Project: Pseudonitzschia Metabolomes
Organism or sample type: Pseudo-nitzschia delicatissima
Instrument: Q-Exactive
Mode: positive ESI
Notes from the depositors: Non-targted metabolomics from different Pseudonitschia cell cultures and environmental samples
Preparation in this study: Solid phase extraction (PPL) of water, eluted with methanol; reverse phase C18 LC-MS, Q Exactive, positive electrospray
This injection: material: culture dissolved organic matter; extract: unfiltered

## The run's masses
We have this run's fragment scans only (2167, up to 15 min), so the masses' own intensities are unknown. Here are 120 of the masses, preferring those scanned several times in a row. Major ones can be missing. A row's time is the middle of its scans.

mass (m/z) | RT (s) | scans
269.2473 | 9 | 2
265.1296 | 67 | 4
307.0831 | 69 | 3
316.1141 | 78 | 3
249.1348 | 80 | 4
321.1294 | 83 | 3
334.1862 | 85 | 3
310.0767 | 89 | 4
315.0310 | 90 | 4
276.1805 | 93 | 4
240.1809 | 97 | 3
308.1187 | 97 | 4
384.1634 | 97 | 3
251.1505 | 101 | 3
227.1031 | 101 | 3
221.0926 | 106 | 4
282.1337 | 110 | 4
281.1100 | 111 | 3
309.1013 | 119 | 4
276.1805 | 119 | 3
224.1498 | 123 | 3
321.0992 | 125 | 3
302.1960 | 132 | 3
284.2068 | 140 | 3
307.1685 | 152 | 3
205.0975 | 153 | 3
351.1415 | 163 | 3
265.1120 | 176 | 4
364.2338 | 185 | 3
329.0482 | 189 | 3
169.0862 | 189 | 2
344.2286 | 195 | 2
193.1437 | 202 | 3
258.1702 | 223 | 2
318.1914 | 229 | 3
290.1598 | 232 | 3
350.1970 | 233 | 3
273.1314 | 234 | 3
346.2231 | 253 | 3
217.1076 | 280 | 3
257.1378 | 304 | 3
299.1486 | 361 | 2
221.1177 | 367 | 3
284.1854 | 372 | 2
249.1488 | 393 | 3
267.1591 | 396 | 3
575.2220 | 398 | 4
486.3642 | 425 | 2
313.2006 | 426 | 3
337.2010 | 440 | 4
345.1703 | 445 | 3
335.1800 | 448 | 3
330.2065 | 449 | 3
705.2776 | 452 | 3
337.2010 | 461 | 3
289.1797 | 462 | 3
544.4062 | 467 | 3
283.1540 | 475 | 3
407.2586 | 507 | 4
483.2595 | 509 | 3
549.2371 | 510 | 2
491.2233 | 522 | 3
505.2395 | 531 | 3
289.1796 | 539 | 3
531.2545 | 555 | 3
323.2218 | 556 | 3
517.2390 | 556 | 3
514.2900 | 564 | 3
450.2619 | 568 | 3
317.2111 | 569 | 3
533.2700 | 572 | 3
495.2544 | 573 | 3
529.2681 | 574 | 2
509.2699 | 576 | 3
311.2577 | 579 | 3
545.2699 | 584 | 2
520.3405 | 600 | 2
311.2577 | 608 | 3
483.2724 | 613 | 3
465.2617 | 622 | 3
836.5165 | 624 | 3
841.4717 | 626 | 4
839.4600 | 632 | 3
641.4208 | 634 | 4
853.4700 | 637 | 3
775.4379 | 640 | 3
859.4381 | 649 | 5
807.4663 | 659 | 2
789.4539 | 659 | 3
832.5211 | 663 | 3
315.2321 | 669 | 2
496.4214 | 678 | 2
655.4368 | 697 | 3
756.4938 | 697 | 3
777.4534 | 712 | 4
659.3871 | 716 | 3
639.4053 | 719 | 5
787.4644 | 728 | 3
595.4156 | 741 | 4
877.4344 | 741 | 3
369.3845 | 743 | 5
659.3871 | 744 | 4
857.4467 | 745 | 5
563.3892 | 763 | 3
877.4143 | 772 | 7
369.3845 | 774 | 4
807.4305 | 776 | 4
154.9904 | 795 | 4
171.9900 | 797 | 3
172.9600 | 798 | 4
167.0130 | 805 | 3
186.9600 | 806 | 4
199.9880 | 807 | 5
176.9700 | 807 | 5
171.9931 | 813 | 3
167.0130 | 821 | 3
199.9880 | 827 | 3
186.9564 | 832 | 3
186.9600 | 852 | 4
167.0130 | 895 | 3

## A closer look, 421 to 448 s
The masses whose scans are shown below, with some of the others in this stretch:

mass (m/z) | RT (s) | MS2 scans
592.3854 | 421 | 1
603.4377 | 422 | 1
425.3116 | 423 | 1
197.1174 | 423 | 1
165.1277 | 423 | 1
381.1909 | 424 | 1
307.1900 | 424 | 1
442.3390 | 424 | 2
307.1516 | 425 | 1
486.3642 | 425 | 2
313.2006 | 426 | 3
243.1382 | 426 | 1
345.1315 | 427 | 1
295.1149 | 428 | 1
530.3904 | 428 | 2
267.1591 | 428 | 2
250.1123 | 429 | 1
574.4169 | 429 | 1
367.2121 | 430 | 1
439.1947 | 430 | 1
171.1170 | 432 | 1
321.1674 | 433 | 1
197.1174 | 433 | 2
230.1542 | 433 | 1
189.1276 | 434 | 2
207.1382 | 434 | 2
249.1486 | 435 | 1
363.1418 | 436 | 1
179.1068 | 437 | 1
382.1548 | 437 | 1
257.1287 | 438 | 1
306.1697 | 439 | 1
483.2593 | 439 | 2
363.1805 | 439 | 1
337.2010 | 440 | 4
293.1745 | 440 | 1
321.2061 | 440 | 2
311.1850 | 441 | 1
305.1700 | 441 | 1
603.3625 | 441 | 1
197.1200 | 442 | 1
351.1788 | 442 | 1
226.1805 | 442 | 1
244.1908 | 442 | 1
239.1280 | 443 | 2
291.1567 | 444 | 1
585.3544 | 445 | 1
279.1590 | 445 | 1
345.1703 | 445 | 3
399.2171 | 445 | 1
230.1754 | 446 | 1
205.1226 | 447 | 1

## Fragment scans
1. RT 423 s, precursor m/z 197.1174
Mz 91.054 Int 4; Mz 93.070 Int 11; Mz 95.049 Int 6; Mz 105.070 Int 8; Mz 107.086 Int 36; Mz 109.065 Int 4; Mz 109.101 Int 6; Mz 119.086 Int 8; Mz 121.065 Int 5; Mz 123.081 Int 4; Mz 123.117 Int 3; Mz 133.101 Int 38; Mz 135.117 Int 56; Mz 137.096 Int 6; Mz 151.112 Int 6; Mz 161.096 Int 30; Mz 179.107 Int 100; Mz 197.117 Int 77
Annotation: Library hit: Loliolide; C11H16O3; [M+H]+; CC1(C)CC(O)CC2(C)OC(=O)C=C12. Class: Organoheterocyclic compounds > Benzofurans.
Peaks: 91.054 = C7H7+ | 93.070 = C7H9+ | 95.049 = C6H7O+ | 105.070 = C8H9+ | 107.086 = C8H11+ | 109.065 = C7H9O+ | 109.101 = C8H13+ | 119.086 = C9H11+ | 121.065 = C8H9O+ | 123.081 = C8H11O+ | 123.117 = C9H15+ | 133.101 = C10H13+ | 135.117 = C10H15+ | 137.096 = C9H13O+ | 151.112 = C10H15O+ | 161.096 = C11H13O+ | 179.107 = C11H15O2+ | 197.117 = precursor

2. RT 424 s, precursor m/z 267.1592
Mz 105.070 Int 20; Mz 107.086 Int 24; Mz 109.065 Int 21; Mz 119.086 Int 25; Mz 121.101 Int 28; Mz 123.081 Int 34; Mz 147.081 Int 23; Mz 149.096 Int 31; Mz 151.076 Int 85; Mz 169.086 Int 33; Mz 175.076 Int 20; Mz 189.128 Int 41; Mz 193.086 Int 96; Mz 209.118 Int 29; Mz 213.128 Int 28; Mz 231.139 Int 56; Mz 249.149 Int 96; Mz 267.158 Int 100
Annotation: Composition C15H23O4+; not identified further.
Peaks: 105.070 = C8H9+ | 107.086 = C8H11+ | 109.065 = C7H9O+ | 119.086 = C9H11+ | 121.101 = C9H13+ | 123.081 = C8H11O+ | 147.081 = C10H11O+ | 149.096 = C10H13O+ | 151.076 = C9H11O2+ | 169.086 = C9H13O3+ | 189.128 = C13H17O+ | 193.086 = C11H13O3+ | 209.118 = C12H17O3+ | 213.128 = C15H17O+ | 231.139 = C15H19O2+ | 249.149 = C15H21O3+ | 267.158 = precursor

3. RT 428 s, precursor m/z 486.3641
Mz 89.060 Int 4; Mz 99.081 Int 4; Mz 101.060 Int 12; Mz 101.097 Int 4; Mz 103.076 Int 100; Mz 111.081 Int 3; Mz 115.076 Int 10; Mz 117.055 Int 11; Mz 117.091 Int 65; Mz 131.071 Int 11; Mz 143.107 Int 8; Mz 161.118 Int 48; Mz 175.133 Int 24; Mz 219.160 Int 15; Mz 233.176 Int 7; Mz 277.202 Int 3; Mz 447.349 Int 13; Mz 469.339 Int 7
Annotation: Likely formula C23H48O9 ([M+NH4]+, ion C23H52NO9+).
Peaks: 89.060 = C4H9O2+ | 101.060 = C5H9O2+ | 103.076 = C5H11O2+ | 115.076 = C6H11O2+ | 117.055 = C5H9O3+ | 117.091 = C6H13O2+ | 131.071 = C6H11O3+ | 143.107 = C8H15O2+ | 161.118 = C8H17O3+ | 175.133 = C9H19O3+ | 219.160 = C11H23O4+ | 233.176 = C12H25O4+ | 469.339 = C23H49O9+

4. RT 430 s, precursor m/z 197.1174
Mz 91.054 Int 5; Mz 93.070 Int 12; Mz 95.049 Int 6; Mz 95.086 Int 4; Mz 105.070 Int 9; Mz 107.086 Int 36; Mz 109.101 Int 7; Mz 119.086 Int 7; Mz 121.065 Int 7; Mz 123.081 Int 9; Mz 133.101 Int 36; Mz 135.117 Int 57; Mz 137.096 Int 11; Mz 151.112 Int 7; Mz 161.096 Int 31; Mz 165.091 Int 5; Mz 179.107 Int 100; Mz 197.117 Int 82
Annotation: Putatively Loliolide (C11H16O3, [M+H]+): CC1(C)CC(O)CC2(C)OC(=O)C=C12.
Peaks: 91.054 = C7H7+ | 93.070 = C7H9+ | 95.049 = C6H7O+ | 95.086 = C7H11+ | 105.070 = C8H9+ | 107.086 = C8H11+ | 109.101 = C8H13+ | 119.086 = C9H11+ | 121.065 = C8H9O+ | 123.081 = C8H11O+ | 133.101 = C10H13+ | 135.117 = C10H15+ | 137.096 = C9H13O+ | 151.112 = C10H15O+ | 161.096 = C11H13O+ | 179.107 = C11H15O2+ | 197.117 = precursor

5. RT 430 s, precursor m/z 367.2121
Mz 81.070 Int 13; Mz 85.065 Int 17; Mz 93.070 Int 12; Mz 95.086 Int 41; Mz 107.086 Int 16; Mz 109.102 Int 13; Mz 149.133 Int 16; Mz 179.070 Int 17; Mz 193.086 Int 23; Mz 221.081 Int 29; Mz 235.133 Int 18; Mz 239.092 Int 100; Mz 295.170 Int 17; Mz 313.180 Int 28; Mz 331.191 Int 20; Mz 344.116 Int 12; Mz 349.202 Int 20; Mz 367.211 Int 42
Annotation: Best ion formula, uncertain: C20H31O6+.
Peaks: 81.070 = C6H9+ | 85.065 = C5H9O+ | 93.070 = C7H9+ | 95.086 = C7H11+ | 107.086 = C8H11+ | 109.102 = C8H13+ | 149.133 = C11H17+ | 179.070 = C10H11O3+ | 193.086 = C11H13O3+ | 221.081 = C12H13O4+ | 235.133 = C14H19O3+ | 239.092 = C12H15O5+ | 295.170 = C20H23O2+ | 313.180 = C20H25O3+ | 331.191 = C20H27O4+ | 349.202 = C20H29O5+ | 367.211 = precursor

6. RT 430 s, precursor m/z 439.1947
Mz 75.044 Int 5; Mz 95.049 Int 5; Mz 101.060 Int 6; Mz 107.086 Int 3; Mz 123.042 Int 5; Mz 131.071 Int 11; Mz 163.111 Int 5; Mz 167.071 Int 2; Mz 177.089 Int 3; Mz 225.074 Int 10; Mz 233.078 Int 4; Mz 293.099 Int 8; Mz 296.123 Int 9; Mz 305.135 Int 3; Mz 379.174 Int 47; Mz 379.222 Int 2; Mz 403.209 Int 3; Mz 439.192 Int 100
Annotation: Best ion formula, uncertain: C20H32NaO9+.
Peaks: 75.044 = C3H7O2+ | 95.049 = C6H7O+ | 101.060 = C5H9O2+ | 107.086 = C8H11+ | 123.042 = C5H8NaO2+ | 131.071 = C6H11O3+ | 163.111 = C11H15O+ | 177.089 = C9H14NaO2+ | 225.074 = C9H14NaO5+ | 233.078 = C11H14NaO4+ | 379.174 = C18H28NaO7+ | 439.192 = precursor

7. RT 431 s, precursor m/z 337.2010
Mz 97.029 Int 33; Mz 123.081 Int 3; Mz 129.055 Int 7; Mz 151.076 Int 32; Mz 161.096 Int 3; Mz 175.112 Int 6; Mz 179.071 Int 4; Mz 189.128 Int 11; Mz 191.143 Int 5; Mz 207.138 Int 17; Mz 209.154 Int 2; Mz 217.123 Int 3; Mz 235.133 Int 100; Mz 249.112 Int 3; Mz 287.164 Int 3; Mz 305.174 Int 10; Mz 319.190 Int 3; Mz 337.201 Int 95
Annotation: Likely formula C19H28O5 ([M+H]+, ion C19H29O5+).
Peaks: 97.029 = C5H5O2+ | 129.055 = C6H9O3+ | 151.076 = C9H11O2+ | 175.112 = C12H15O+ | 189.128 = C13H17O+ | 191.143 = C13H19O+ | 207.138 = C13H19O2+ | 235.133 = C14H19O3+ | 305.174 = C18H25O4+ | 337.201 = precursor

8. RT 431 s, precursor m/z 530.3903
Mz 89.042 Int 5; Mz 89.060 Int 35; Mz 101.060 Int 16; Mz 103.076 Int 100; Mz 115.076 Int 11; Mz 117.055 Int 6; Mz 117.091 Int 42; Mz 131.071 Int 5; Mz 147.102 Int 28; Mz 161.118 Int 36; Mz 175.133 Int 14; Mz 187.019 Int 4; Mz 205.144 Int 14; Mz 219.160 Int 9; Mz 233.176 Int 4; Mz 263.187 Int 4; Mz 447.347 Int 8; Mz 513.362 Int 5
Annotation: Likely formula C25H52O10 ([M+NH4]+, ion C25H56NO10+).
Peaks: 89.060 = C4H9O2+ | 101.060 = C5H9O2+ | 103.076 = C5H11O2+ | 115.076 = C6H11O2+ | 117.055 = C5H9O3+ | 117.091 = C6H13O2+ | 131.071 = C6H11O3+ | 147.102 = C7H15O3+ | 161.118 = C8H17O3+ | 175.133 = C9H19O3+ | 205.144 = C10H21O4+ | 219.160 = C11H23O4+ | 233.176 = C12H25O4+ | 263.187 = C13H27O5+ | 513.362 = C25H53O10+

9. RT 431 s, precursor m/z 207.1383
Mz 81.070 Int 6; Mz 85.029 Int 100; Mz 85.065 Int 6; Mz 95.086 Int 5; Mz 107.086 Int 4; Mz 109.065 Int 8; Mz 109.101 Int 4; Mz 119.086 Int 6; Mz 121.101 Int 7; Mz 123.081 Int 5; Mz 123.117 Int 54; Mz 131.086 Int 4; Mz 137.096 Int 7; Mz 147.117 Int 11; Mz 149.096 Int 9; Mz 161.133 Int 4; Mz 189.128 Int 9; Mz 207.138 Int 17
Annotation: Composition C13H19O2+; not identified further.
Peaks: 81.070 = C6H9+ | 85.029 = C4H5O2+ | 85.065 = C5H9O+ | 95.086 = C7H11+ | 107.086 = C8H11+ | 109.065 = C7H9O+ | 119.086 = C9H11+ | 121.101 = C9H13+ | 123.081 = C8H11O+ | 123.117 = C9H15+ | 131.086 = C10H11+ | 137.096 = C9H13O+ | 147.117 = C11H15+ | 149.096 = C10H13O+ | 161.133 = C12H17+ | 189.128 = C13H17O+ | 207.138 = precursor

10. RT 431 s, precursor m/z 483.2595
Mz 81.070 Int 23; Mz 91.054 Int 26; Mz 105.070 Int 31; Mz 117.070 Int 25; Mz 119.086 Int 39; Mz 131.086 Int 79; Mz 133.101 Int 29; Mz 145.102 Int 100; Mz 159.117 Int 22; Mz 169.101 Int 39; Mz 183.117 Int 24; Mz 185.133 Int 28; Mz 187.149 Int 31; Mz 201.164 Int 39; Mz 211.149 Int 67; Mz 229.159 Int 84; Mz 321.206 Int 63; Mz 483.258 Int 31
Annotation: Composition C25H39O9+; not identified further.
Peaks: 81.070 = C6H9+ | 91.054 = C7H7+ | 105.070 = C8H9+ | 117.070 = C9H9+ | 119.086 = C9H11+ | 131.086 = C10H11+ | 133.101 = C10H13+ | 145.102 = C11H13+ | 159.117 = C12H15+ | 169.101 = C13H13+ | 183.117 = C14H15+ | 185.133 = C14H17+ | 187.149 = C14H19+ | 201.164 = C15H21+ | 211.149 = C16H19+ | 229.159 = C16H21O+ | 321.206 = C19H29O4+ | 483.258 = precursor

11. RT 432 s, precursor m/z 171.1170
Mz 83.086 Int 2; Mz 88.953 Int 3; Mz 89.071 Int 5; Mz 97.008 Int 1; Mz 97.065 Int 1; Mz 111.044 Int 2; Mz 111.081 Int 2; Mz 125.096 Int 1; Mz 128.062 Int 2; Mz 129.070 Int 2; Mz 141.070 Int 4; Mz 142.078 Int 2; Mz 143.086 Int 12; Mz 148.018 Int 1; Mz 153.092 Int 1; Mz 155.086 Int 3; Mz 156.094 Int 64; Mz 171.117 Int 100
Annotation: Composition C13H15+; not identified further.
Peaks: 141.070 = C11H9+ | 143.086 = C11H11+ | 156.094 = C12H12+• | 171.117 = precursor

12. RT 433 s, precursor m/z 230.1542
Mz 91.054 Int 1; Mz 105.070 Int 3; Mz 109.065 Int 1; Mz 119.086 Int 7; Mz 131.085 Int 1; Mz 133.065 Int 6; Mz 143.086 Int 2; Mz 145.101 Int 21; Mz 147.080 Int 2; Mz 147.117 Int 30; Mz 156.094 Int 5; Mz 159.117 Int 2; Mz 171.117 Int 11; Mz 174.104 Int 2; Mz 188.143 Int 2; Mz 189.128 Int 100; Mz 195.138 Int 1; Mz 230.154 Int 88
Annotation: Composition C15H20NO+; not identified further.
Peaks: 119.086 = C9H11+ | 133.065 = C9H9O+ | 145.101 = C11H13+ | 147.117 = C11H15+ | 171.117 = C13H15+ | 189.128 = C13H17O+ | 230.154 = precursor

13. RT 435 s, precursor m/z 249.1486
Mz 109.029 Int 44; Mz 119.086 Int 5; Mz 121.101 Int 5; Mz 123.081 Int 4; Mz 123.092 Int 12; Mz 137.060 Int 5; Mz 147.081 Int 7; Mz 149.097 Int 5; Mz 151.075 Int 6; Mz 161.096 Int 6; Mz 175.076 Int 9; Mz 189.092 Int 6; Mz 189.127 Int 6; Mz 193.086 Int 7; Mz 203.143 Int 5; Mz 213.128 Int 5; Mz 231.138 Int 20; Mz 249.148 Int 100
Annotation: Composition C15H21O3+; not identified further.
Peaks: 109.029 = C6H5O2+ | 119.086 = C9H11+ | 121.101 = C9H13+ | 123.081 = C8H11O+ | 137.060 = C8H9O2+ | 147.081 = C10H11O+ | 149.097 = C10H13O+ | 151.075 = C9H11O2+ | 161.096 = C11H13O+ | 175.076 = C11H11O2+ | 189.092 = C12H13O2+ | 189.127 = C13H17O+ | 193.086 = C11H13O3+ | 203.143 = C14H19O+ | 213.128 = C15H17O+ | 231.138 = C15H19O2+ | 249.148 = precursor

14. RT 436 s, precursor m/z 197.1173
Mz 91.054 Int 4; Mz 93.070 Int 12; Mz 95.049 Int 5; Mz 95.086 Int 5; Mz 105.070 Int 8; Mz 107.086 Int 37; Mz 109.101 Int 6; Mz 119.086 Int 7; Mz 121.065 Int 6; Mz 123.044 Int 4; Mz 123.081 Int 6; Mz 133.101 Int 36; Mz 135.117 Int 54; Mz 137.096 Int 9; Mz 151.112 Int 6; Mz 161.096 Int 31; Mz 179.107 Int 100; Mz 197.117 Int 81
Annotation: Level 2: Loliolide | C11H16O3 | [M+H]+ | CC1(C)CC(O)CC2(C)OC(=O)C=C12.
Peaks: 91.054 = C7H7+ | 93.070 = C7H9+ | 95.049 = C6H7O+ | 95.086 = C7H11+ | 105.070 = C8H9+ | 107.086 = C8H11+ | 109.101 = C8H13+ | 119.086 = C9H11+ | 121.065 = C8H9O+ | 123.044 = C7H7O2+ | 123.081 = C8H11O+ | 133.101 = C10H13+ | 135.117 = C10H15+ | 137.096 = C9H13O+ | 151.112 = C10H15O+ | 161.096 = C11H13O+ | 179.107 = C11H15O2+ | 197.117 = precursor

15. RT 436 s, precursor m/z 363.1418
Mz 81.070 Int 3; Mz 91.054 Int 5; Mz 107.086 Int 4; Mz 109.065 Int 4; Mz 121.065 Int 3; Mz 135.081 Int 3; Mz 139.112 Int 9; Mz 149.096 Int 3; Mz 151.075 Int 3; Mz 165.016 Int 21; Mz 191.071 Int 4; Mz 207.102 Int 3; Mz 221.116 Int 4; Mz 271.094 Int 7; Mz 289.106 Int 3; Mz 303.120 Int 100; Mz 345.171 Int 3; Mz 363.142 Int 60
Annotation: Likely formula C17H24O7 ([M+Na]+, ion C17H24NaO7+).
Peaks: 91.054 = C7H7+ | 139.112 = C9H15O+ | 165.016 = C6H6NaO4+ | 191.071 = C11H11O3+ | 271.094 = C14H16NaO4+ | 303.120 = C15H20NaO5+ | 363.142 = precursor

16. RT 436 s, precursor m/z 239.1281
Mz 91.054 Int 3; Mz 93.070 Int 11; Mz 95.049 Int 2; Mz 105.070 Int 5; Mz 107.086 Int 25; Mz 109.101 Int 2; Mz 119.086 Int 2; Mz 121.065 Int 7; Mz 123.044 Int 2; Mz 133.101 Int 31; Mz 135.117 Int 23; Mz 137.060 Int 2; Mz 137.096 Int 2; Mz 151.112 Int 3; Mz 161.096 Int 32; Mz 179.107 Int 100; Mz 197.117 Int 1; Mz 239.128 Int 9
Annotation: Likely formula C13H18O4 ([M+H]+, ion C13H19O4+).
Peaks: 93.070 = C7H9+ | 105.070 = C8H9+ | 107.086 = C8H11+ | 121.065 = C8H9O+ | 133.101 = C10H13+ | 135.117 = C10H15+ | 161.096 = C11H13O+ | 179.107 = C11H15O2+ | 239.128 = precursor
Candidates for C13H18O4 [M+H]+, with the chance of each: CC(=O)OC1CC(C)(C)C2=CC(=O)OC2(C)C1 (in silico) (17%) | CC(=O)OC1CCC2(C)OC(=O)C=C2C1(C)C (8%) | something else (75%)

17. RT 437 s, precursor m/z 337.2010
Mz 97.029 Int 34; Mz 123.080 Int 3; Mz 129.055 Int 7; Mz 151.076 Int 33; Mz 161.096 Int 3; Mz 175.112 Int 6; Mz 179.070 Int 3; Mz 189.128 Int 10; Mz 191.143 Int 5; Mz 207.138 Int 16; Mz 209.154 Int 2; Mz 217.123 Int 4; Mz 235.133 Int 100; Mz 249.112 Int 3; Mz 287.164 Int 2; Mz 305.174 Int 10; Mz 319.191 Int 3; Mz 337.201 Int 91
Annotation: Likely formula C19H28O5 ([M+H]+, ion C19H29O5+).
Peaks: 97.029 = C5H5O2+ | 129.055 = C6H9O3+ | 151.076 = C9H11O2+ | 175.112 = C12H15O+ | 189.128 = C13H17O+ | 191.143 = C13H19O+ | 207.138 = C13H19O2+ | 235.133 = C14H19O3+ | 305.174 = C18H25O4+ | 337.201 = precursor

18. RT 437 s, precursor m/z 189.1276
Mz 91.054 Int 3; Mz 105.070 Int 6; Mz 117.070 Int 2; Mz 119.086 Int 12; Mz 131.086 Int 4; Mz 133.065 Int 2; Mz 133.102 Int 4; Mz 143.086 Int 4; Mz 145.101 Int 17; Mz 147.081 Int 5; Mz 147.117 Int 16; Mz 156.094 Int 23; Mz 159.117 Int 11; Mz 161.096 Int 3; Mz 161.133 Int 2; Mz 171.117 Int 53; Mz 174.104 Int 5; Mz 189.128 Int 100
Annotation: Composition C13H17O+; not identified further.
Peaks: 91.054 = C7H7+ | 105.070 = C8H9+ | 117.070 = C9H9+ | 119.086 = C9H11+ | 131.086 = C10H11+ | 133.065 = C9H9O+ | 133.102 = C10H13+ | 143.086 = C11H11+ | 145.101 = C11H13+ | 147.081 = C10H11O+ | 147.117 = C11H15+ | 156.094 = C12H12+• | 159.117 = C12H15+ | 161.096 = C11H13O+ | 161.133 = C12H17+ | 171.117 = C13H15+ | 189.128 = precursor

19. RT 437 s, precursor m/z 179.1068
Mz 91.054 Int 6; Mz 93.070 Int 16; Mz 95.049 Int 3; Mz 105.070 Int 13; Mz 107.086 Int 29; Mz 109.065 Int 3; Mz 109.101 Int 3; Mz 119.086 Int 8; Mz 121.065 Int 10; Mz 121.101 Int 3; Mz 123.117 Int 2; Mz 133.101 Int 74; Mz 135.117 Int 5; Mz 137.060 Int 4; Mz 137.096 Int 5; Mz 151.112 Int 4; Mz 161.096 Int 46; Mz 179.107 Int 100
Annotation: Composition C11H15O2+; not identified further. May be an in-source fragment.
Peaks: 91.054 = C7H7+ | 93.070 = C7H9+ | 95.049 = C6H7O+ | 105.070 = C8H9+ | 107.086 = C8H11+ | 109.101 = C8H13+ | 119.086 = C9H11+ | 121.065 = C8H9O+ | 121.101 = C9H13+ | 133.101 = C10H13+ | 135.117 = C10H15+ | 137.060 = C8H9O2+ | 137.096 = C9H13O+ | 151.112 = C10H15O+ | 161.096 = C11H13O+ | 179.107 = precursor

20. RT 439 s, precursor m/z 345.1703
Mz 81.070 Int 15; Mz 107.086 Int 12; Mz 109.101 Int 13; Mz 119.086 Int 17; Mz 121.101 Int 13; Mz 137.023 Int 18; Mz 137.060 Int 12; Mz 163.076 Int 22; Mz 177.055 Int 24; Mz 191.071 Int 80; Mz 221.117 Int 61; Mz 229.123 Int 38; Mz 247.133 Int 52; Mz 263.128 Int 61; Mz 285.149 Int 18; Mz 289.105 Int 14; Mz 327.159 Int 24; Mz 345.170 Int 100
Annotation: Composition C20H25O5+; not identified further.
Peaks: 81.070 = C6H9+ | 107.086 = C8H11+ | 109.101 = C8H13+ | 119.086 = C9H11+ | 121.101 = C9H13+ | 137.023 = C7H5O3+ | 137.060 = C8H9O2+ | 163.076 = C10H11O2+ | 177.055 = C10H9O3+ | 191.071 = C11H11O3+ | 221.117 = C13H17O3+ | 229.123 = C15H17O2+ | 247.133 = C15H19O3+ | 263.128 = C15H19O4+ | 285.149 = C18H21O3+ | 327.159 = C20H23O4+ | 345.170 = precursor

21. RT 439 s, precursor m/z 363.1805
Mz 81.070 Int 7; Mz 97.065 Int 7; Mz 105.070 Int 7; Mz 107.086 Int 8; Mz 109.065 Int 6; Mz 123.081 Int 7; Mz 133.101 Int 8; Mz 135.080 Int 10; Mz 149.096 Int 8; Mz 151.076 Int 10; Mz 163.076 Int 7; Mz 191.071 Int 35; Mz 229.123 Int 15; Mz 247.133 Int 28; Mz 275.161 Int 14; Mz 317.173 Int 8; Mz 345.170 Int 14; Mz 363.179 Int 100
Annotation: Composition C20H27O6+; not identified further.
Peaks: 81.070 = C6H9+ | 97.065 = C6H9O+ | 105.070 = C8H9+ | 107.086 = C8H11+ | 109.065 = C7H9O+ | 123.081 = C8H11O+ | 133.101 = C10H13+ | 135.080 = C9H11O+ | 149.096 = C10H13O+ | 151.076 = C9H11O2+ | 163.076 = C10H11O2+ | 191.071 = C11H11O3+ | 229.123 = C15H17O2+ | 247.133 = C15H19O3+ | 345.170 = C20H25O5+ | 363.179 = precursor

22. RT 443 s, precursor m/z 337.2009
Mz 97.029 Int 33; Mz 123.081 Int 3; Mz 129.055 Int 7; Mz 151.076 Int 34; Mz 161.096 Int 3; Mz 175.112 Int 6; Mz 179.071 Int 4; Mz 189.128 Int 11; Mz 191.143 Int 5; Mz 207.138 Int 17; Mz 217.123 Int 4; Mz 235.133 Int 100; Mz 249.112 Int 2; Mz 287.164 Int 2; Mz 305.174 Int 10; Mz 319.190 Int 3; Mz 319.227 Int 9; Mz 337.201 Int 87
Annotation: Composition C19H29O5+; not identified further.
Peaks: 97.029 = C5H5O2+ | 129.055 = C6H9O3+ | 151.076 = C9H11O2+ | 175.112 = C12H15O+ | 189.128 = C13H17O+ | 191.143 = C13H19O+ | 207.138 = C13H19O2+ | 217.123 = C14H17O2+ | 235.133 = C14H19O3+ | 305.174 = C18H25O4+ | 337.201 = precursor

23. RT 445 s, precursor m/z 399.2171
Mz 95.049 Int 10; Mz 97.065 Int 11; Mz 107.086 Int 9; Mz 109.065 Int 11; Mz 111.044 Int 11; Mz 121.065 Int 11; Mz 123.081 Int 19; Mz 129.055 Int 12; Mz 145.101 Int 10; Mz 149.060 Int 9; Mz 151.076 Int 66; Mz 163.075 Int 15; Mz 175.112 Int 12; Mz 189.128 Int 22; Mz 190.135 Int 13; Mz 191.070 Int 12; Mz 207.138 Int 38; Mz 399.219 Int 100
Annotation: Composition C24H31O5+; not identified further.
Peaks: 95.049 = C6H7O+ | 97.065 = C6H9O+ | 107.086 = C8H11+ | 109.065 = C7H9O+ | 111.044 = C6H7O2+ | 121.065 = C8H9O+ | 123.081 = C8H11O+ | 129.055 = C6H9O3+ | 145.101 = C11H13+ | 149.060 = C9H9O2+ | 151.076 = C9H11O2+ | 163.075 = C10H11O2+ | 175.112 = C12H15O+ | 189.128 = C13H17O+ | 190.135 = C13H18O+• | 191.070 = C11H11O3+ | 207.138 = C13H19O2+ | 399.219 = precursor

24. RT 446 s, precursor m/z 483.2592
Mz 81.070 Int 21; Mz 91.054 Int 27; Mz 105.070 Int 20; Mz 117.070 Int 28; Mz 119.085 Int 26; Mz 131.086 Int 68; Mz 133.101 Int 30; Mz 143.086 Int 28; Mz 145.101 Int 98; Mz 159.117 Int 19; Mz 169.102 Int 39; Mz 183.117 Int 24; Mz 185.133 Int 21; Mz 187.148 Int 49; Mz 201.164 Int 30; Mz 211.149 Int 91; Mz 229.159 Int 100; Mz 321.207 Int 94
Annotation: Composition C25H39O9+; not identified further.
Peaks: 81.070 = C6H9+ | 91.054 = C7H7+ | 105.070 = C8H9+ | 117.070 = C9H9+ | 119.085 = C9H11+ | 131.086 = C10H11+ | 133.101 = C10H13+ | 143.086 = C11H11+ | 145.101 = C11H13+ | 159.117 = C12H15+ | 169.102 = C13H13+ | 183.117 = C14H15+ | 185.133 = C14H17+ | 187.148 = C14H19+ | 201.164 = C15H21+ | 211.149 = C16H19+ | 229.159 = C16H21O+ | 321.207 = C19H29O4+

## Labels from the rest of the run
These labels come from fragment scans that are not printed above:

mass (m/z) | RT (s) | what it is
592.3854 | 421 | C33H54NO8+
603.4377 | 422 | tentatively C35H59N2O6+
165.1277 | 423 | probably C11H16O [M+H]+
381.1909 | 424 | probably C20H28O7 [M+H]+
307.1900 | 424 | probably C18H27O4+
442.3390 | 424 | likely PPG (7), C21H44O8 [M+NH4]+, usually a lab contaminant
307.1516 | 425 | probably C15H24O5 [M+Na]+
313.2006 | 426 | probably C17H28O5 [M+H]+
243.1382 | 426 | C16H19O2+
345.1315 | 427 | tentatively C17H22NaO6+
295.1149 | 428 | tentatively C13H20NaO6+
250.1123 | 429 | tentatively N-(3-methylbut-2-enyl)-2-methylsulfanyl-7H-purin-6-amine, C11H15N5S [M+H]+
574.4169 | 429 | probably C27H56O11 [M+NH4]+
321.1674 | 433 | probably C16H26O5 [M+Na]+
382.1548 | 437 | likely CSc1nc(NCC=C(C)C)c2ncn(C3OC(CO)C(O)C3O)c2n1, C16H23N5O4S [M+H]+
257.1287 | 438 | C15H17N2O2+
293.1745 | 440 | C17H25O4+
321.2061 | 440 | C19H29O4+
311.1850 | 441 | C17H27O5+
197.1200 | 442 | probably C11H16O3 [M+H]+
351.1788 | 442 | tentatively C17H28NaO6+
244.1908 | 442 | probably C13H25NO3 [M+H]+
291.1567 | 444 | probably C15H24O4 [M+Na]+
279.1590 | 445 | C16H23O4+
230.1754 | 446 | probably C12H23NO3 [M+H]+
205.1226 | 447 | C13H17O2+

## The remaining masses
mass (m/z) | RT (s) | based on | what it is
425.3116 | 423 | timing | probably [M+H]+ of the molecule that gives 442.3390 (likely PPG (7)), usually a lab contaminant
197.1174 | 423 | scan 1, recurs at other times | putatively Loliolide, C11H16O3 [M+H]+ (perhaps background, or a peak's tail)
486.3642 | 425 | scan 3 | probably C23H48O9 [M+NH4]+
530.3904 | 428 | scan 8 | probably C25H52O10 [M+NH4]+
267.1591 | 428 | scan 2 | C15H23O4+
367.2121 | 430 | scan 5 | tentatively C20H31O6+
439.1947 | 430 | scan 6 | tentatively C20H32NaO9+
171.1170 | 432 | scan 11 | C13H15+
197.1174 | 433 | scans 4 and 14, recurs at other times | putatively Loliolide, C11H16O3 [M+H]+ (perhaps background, or a peak's tail)
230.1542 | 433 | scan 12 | C15H20NO+
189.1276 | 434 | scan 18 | C13H17O+
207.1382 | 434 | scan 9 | C13H19O2+
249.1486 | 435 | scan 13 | C15H21O3+
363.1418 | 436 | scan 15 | probably C17H24O7 [M+Na]+
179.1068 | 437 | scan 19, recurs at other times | C11H15O2+ (perhaps background, or a peak's tail)
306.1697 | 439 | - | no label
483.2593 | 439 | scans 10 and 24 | C25H39O9+
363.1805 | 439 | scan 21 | C20H27O6+
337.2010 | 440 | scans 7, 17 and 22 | probably C19H28O5 [M+H]+
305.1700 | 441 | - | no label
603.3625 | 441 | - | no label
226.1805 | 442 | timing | probably [M+H-H2O]+ of the molecule that gives 244.1908 (C13H25NO3)
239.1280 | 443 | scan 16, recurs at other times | probably C13H18O4 [M+H]+ (perhaps background, or a peak's tail)
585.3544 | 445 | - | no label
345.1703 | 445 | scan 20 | C20H25O5+
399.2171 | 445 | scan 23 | C24H31O5+

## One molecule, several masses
- At 424 s, 2 masses probably come from one molecule, likely PPG (7) (C21H44O8), usually a lab contaminant: 442.3390 [M+NH4]+ and 425.3116 [M+H]+.
- At 442 s, 2 masses probably come from one molecule, C13H25NO3: 244.1908 [M+H]+ and 226.1805 [M+H-H2O]+.